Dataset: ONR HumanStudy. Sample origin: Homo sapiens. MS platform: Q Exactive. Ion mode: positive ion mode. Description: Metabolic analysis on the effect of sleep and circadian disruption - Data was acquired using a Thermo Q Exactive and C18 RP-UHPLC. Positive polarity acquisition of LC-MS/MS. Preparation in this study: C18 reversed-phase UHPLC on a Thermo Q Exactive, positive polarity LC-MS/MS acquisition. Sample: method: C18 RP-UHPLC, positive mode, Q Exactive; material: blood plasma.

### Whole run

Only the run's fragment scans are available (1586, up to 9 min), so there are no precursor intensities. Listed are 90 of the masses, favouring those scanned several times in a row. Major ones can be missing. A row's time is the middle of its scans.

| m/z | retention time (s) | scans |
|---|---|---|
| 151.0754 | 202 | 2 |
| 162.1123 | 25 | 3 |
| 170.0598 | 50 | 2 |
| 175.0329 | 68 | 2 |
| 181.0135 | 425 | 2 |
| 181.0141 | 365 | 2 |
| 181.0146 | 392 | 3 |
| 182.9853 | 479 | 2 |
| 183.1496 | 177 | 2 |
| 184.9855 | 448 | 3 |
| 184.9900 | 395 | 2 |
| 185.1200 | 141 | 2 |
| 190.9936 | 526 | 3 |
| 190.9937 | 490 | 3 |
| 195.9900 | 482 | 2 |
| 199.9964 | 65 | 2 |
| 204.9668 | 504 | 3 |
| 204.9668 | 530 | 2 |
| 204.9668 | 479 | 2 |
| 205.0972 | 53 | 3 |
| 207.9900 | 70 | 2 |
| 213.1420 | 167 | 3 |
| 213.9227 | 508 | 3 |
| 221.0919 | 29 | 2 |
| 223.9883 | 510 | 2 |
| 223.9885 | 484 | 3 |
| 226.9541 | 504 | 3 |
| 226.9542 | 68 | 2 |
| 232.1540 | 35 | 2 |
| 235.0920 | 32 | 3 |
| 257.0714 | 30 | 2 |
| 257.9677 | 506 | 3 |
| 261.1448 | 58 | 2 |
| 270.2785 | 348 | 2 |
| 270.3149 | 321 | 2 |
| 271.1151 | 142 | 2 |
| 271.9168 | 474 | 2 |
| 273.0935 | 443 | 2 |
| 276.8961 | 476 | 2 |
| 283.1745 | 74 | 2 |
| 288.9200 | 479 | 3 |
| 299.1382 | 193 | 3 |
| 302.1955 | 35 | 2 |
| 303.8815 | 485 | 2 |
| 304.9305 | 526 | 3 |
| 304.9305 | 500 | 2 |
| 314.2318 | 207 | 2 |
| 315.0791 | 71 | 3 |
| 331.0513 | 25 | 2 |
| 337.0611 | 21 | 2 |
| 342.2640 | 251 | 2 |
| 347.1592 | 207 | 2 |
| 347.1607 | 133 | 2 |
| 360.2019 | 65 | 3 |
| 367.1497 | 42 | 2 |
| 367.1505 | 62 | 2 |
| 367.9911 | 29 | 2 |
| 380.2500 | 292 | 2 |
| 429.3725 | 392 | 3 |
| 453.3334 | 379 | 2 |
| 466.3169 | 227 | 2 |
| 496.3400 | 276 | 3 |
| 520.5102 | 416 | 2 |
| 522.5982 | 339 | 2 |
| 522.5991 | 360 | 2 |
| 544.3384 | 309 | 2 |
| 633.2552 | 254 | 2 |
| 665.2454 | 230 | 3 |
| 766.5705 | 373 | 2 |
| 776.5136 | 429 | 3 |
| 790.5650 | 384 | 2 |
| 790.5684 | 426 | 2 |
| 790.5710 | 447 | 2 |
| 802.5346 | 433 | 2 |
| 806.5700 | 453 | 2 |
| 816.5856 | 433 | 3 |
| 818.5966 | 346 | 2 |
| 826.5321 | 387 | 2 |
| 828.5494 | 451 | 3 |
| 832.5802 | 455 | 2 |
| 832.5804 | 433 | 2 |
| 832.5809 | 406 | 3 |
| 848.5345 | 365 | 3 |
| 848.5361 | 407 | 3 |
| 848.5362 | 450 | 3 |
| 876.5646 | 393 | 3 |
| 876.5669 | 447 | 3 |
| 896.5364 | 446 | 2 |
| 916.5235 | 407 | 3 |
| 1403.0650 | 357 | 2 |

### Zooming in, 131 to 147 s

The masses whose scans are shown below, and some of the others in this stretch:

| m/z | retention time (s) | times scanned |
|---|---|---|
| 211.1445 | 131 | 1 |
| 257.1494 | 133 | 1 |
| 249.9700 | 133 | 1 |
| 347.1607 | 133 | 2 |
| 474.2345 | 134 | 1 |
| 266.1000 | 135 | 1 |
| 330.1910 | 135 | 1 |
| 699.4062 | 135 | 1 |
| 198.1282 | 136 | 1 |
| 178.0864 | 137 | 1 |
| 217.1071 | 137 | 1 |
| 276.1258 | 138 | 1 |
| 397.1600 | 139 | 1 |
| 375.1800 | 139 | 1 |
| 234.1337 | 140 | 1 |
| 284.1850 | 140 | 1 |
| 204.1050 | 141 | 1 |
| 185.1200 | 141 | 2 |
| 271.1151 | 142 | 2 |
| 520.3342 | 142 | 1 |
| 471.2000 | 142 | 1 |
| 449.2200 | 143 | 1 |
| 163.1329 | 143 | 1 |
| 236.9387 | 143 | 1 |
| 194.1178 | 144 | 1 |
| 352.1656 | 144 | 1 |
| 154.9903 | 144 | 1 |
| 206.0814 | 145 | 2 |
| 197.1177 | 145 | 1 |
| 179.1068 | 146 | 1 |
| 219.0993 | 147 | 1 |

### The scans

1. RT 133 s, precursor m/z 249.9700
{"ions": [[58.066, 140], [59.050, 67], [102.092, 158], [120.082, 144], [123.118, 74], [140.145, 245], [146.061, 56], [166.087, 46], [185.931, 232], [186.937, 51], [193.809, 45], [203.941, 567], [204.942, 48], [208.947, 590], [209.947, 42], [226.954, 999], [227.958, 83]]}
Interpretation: Reads as inorganic or metal-containing ion.

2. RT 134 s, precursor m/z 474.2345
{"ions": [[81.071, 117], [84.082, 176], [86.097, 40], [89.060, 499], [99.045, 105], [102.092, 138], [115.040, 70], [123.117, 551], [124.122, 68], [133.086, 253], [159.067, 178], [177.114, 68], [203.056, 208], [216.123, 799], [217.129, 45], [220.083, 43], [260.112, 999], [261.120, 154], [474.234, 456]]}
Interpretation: Tentative composition C22H36NO10+.
Fragment ions: 81.071 C6H9+ | 84.082 C5H10N+ | 86.097 C5H12N+ | 89.060 C4H9O2+ | 99.045 C5H7O2+ | 102.092 C5H12NO+ | 115.040 C5H7O3+ | 123.117 C9H15+ | 133.086 C6H13O3+ | 159.067 C10H9NO+• | 203.056 C8H11O6+ | 216.123 C10H18NO4+ | 260.112 C11H18NO6+ | 474.234 C22H36NO10+ precursor

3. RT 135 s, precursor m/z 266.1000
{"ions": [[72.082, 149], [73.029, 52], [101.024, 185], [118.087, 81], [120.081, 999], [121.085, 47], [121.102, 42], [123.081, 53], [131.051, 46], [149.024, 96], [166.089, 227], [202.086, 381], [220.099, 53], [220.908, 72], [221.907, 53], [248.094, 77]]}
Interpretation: [M+H]+ of C13H15NO5; best candidate, uncertain: N-succinyl-phenylalanine, O=C(O)CCC(=O)NC(Cc1ccccc1)C(=O)O. Class: Carboxylic acids and derivatives.
Candidates for C13H15NO5 [M+H]+, with the chance of each: N-succinyl-phenylalanine, O=C(O)CCC(=O)NC(Cc1ccccc1)C(=O)O (62%) | something else (38%)
Fragment ions: 72.082 C4H10N+ | 73.029 C3H5O2+ | 101.024 C4H5O3+ | 118.087 C5H12NO2+ | 120.081 C8H10N+ | 121.102 C9H13+ | 123.081 C8H11O+ | 149.024 C8H5O3+ | 202.086 C12H12NO2+ (loss of CH2O2 + H2O)

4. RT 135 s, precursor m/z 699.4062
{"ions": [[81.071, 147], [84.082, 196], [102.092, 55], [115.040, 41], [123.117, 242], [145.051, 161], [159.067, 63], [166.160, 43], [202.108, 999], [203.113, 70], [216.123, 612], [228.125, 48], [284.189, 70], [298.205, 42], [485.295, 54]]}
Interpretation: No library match. No confident formula. Low-mass fragments fit 123.117 C9H15+, 102.092 C5H12NO+, 84.082 C5H10N+, 81.071 C6H9+.

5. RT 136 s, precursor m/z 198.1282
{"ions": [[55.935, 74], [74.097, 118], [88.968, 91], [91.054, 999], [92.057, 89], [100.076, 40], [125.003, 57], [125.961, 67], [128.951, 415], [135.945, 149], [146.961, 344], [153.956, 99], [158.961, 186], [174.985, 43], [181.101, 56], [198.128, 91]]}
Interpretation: The ion is C14H16N+.

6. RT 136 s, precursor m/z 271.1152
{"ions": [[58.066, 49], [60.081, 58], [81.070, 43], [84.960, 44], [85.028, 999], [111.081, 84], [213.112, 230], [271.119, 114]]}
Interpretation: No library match. No confident formula. Low-mass fragments fit 85.028 C4H5O2+, 60.081 C3H10N+.

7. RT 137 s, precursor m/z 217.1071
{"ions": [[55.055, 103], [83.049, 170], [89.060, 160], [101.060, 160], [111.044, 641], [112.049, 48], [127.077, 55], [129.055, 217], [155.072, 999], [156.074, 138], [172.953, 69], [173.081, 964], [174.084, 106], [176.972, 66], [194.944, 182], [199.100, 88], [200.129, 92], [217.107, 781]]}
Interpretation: The ion is C10H17O5+.
Fragment ions: 55.055 C4H7+ | 83.049 C5H7O+ | 89.060 C4H9O2+ | 101.060 C5H9O2+ | 111.044 C6H7O2+ | 129.055 C6H9O3+ (loss of C4H8O2) | 173.081 C8H13O4+ (loss of C2H4O) | 217.107 C10H17O5+ precursor

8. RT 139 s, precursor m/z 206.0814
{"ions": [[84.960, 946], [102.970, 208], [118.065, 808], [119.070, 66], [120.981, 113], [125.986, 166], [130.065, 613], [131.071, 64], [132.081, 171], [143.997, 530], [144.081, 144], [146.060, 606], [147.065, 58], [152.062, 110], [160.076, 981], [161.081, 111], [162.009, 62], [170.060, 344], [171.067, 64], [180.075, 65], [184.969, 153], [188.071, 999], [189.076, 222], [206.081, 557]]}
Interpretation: Likely Indolelactic acid, O=C(O)C(O)Cc1c[nH]c2ccccc12 (C11H11NO3, [M+H]+). Class: Indoles and derivatives.
Candidates for C11H11NO3 [M+H]+, with the chance of each: Indolelactic acid, O=C(O)C(O)Cc1c[nH]c2ccccc12 (87%) | something else (13%)
Fragment ions: 118.065 C8H8N+ from *c1c[nH]c2ccccc12 | 130.065 C9H8N+ indolylmethyl (quinolinium) | 132.081 C9H10N+ from *Cc1c[nH]c2ccccc12 | 144.081 C10H10N+ (loss of CH2O3) | 146.060 C9H8NO+ (loss of C2H4O2) | 160.076 C10H10NO+ (loss of CH2O2) | 170.060 C11H8NO+ (loss of 2 H2O) | 188.071 C11H10NO2+ (loss of H2O) | 206.081 C11H12NO3+ precursor

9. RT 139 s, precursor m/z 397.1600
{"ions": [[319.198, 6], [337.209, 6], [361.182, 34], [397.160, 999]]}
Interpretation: Tentative composition C21H26NaO6+. This ion alone may not settle the call.

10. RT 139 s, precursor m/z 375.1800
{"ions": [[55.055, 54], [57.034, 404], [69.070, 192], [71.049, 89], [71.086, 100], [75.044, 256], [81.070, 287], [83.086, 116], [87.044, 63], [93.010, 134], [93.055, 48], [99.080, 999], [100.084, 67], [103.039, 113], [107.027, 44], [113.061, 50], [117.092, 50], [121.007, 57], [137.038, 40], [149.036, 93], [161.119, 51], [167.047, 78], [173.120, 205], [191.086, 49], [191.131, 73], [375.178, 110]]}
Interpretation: The ion is C21H27O6+. This scan alone may not settle the call.
Candidates, with the chance of each: COc1cc(CC(CO)C(CO)Cc2cc(OC)c(O)c(OC)c2)ccc1O as [M+H-H2O]+ (15%) | COc1cc(CC2COCC2Cc2cc(OC)c(O)c(OC)c2)ccc1O as [M+H]+ (in silico) (3%) | something else (82%)
Fragment ions: 55.055 C4H7+ | 57.034 C3H5O+ | 69.070 C5H9+ | 71.049 C4H7O+ | 71.086 C5H11+ | 75.044 C3H7O2+ | 81.070 C6H9+ | 83.086 C6H11+ | 87.044 C4H7O2+ | 93.055 C3H9O3+ | 99.080 C6H11O+ | 103.039 C4H7O3+ | 117.092 C6H13O2+ | 191.086 C15H11+ | 375.178 C21H27O6+ precursor

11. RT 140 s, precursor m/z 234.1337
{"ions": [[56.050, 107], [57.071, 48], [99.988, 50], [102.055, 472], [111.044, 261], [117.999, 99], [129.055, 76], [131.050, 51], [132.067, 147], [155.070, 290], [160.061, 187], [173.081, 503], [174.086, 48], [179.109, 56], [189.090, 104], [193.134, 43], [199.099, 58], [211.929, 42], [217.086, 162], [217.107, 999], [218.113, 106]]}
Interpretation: The ion is C10H20NO5+. Class: Carboxylic acids and derivatives. This scan alone may not settle the call.
Fragment ions: 57.071 C4H9+ | 111.044 C6H7O2+ | 129.055 C6H9O3+ | 155.070 C8H11O3+ | 160.061 C6H10NO4+ (loss of C4H10O) | 173.081 C8H13O4+ (loss of C2H7NO) | 217.107 C10H17O5+ (loss of NH3)

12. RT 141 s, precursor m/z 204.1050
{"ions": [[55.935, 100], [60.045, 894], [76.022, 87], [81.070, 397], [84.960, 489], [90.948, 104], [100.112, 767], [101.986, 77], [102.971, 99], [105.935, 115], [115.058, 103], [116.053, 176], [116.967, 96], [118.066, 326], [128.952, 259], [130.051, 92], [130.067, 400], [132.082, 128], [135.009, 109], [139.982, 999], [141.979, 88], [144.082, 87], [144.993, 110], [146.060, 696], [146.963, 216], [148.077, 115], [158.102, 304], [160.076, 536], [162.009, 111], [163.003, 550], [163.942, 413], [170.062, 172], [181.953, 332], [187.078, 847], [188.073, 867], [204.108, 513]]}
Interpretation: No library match. No confident formula. Losses from the precursor: NH3 to 187.078. Low-mass fragments fit 132.082 C9H10N+, 100.112 C6H14N+, 81.070 C6H9+, 60.045 C2H6NO+.

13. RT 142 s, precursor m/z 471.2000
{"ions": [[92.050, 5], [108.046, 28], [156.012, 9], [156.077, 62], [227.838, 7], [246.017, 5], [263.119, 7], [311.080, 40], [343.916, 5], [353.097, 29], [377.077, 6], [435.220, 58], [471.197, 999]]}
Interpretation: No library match. No confident formula. Low-mass fragments fit 108.046 C6H6NO+, 92.050 C6H6N+.

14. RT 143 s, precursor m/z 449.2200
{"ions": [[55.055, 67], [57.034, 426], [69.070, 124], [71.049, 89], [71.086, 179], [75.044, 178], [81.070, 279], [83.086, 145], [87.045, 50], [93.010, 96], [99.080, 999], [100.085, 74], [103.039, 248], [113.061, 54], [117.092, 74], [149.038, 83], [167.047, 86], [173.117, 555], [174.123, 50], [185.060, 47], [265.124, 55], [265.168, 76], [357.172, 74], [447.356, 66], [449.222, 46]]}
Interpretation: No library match. No confident formula. Low-mass fragments fit 117.092 C6H13O2+, 113.061 C6H9O2+, 103.039 C4H7O3+, 87.045 C4H7O2+, 83.086 C6H11+, 81.070 C6H9+, 75.044 C3H7O2+, 71.086 C5H11+, 69.070 C5H9+, 57.034 C3H5O+, 55.055 C4H7+.

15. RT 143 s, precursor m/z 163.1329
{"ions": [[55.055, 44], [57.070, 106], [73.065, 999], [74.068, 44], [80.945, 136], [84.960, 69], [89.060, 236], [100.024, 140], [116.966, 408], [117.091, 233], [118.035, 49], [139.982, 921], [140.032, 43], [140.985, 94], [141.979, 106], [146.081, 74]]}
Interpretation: Likely Diethylene glycol diethyl ether, CCOCCOCCOCC (C8H18O3, [M+H]+). Much of the strong signal is not assigned to this ion.

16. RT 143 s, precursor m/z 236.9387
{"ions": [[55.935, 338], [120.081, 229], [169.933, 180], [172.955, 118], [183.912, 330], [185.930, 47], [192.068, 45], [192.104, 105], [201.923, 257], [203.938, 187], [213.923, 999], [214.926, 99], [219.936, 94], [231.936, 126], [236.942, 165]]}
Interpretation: Reads as inorganic or metal-containing ion.

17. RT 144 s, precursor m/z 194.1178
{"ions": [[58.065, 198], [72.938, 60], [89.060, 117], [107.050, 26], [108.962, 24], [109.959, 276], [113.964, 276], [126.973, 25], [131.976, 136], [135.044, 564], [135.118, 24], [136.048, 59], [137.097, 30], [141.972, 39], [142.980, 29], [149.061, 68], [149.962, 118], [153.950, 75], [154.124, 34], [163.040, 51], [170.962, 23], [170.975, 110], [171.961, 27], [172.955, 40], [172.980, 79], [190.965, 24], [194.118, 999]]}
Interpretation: The ion is C11H16NO2+.

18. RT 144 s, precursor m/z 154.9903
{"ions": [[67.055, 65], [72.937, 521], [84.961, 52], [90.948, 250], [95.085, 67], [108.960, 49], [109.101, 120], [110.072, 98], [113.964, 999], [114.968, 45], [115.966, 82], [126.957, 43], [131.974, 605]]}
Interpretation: Reads as inorganic or metal-containing ion.

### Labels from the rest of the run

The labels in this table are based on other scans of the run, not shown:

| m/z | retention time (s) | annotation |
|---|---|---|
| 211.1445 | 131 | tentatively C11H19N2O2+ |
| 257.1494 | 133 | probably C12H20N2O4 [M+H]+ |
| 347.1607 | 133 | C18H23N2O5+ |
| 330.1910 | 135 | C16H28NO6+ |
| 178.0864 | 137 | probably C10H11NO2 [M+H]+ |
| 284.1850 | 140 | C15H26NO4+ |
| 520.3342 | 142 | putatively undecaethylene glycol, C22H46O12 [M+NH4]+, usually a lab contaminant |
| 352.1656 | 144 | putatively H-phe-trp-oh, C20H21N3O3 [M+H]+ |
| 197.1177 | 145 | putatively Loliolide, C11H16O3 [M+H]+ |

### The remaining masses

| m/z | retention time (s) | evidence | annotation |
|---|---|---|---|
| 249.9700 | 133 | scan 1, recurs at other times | probably an inorganic or metal-containing ion (perhaps background, or a peak's tail) |
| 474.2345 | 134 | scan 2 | tentatively C22H36NO10+ |
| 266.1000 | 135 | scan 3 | tentatively N-succinyl-phenylalanine, C13H15NO5 [M+H]+ |
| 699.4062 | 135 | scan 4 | unassigned |
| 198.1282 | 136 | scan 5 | probably C14H16N+ |
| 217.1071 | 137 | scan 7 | C10H17O5+ |
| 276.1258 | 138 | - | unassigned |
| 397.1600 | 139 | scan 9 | tentatively C21H26NaO6+ |
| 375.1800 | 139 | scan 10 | probably C21H27O6+ |
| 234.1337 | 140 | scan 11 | probably C10H20NO5+ |
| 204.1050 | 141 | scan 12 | unassigned |
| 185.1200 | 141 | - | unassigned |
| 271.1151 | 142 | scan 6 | unassigned |
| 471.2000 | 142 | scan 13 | unassigned |
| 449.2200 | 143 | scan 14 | unassigned |
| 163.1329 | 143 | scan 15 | likely Diethylene glycol diethyl ether, C8H18O3 [M+H]+ (the spectrum may be mixed), usually a lab contaminant |
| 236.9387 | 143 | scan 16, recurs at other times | probably an inorganic or metal-containing ion (perhaps background, or a peak's tail) |
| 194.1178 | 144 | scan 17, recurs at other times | probably C11H16NO2+ (perhaps background, or a peak's tail) |
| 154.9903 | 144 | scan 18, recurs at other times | probably an inorganic or metal-containing ion (perhaps background, or a peak's tail) |
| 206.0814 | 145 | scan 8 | likely Indolelactic acid, C11H11NO3 [M+H]+ |
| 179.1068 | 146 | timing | probably [M+H-H2O]+ of the molecule that gives 197.1177 (putatively Loliolide) |
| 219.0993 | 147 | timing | probably [M+Na]+ of the molecule that gives 197.1177 (putatively Loliolide) |

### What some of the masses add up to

- At 145 s, 3 masses probably come from one molecule, putatively Loliolide (C11H16O3): 197.1177 [M+H]+, 219.0993 [M+Na]+ and 179.1068 [M+H-H2O]+.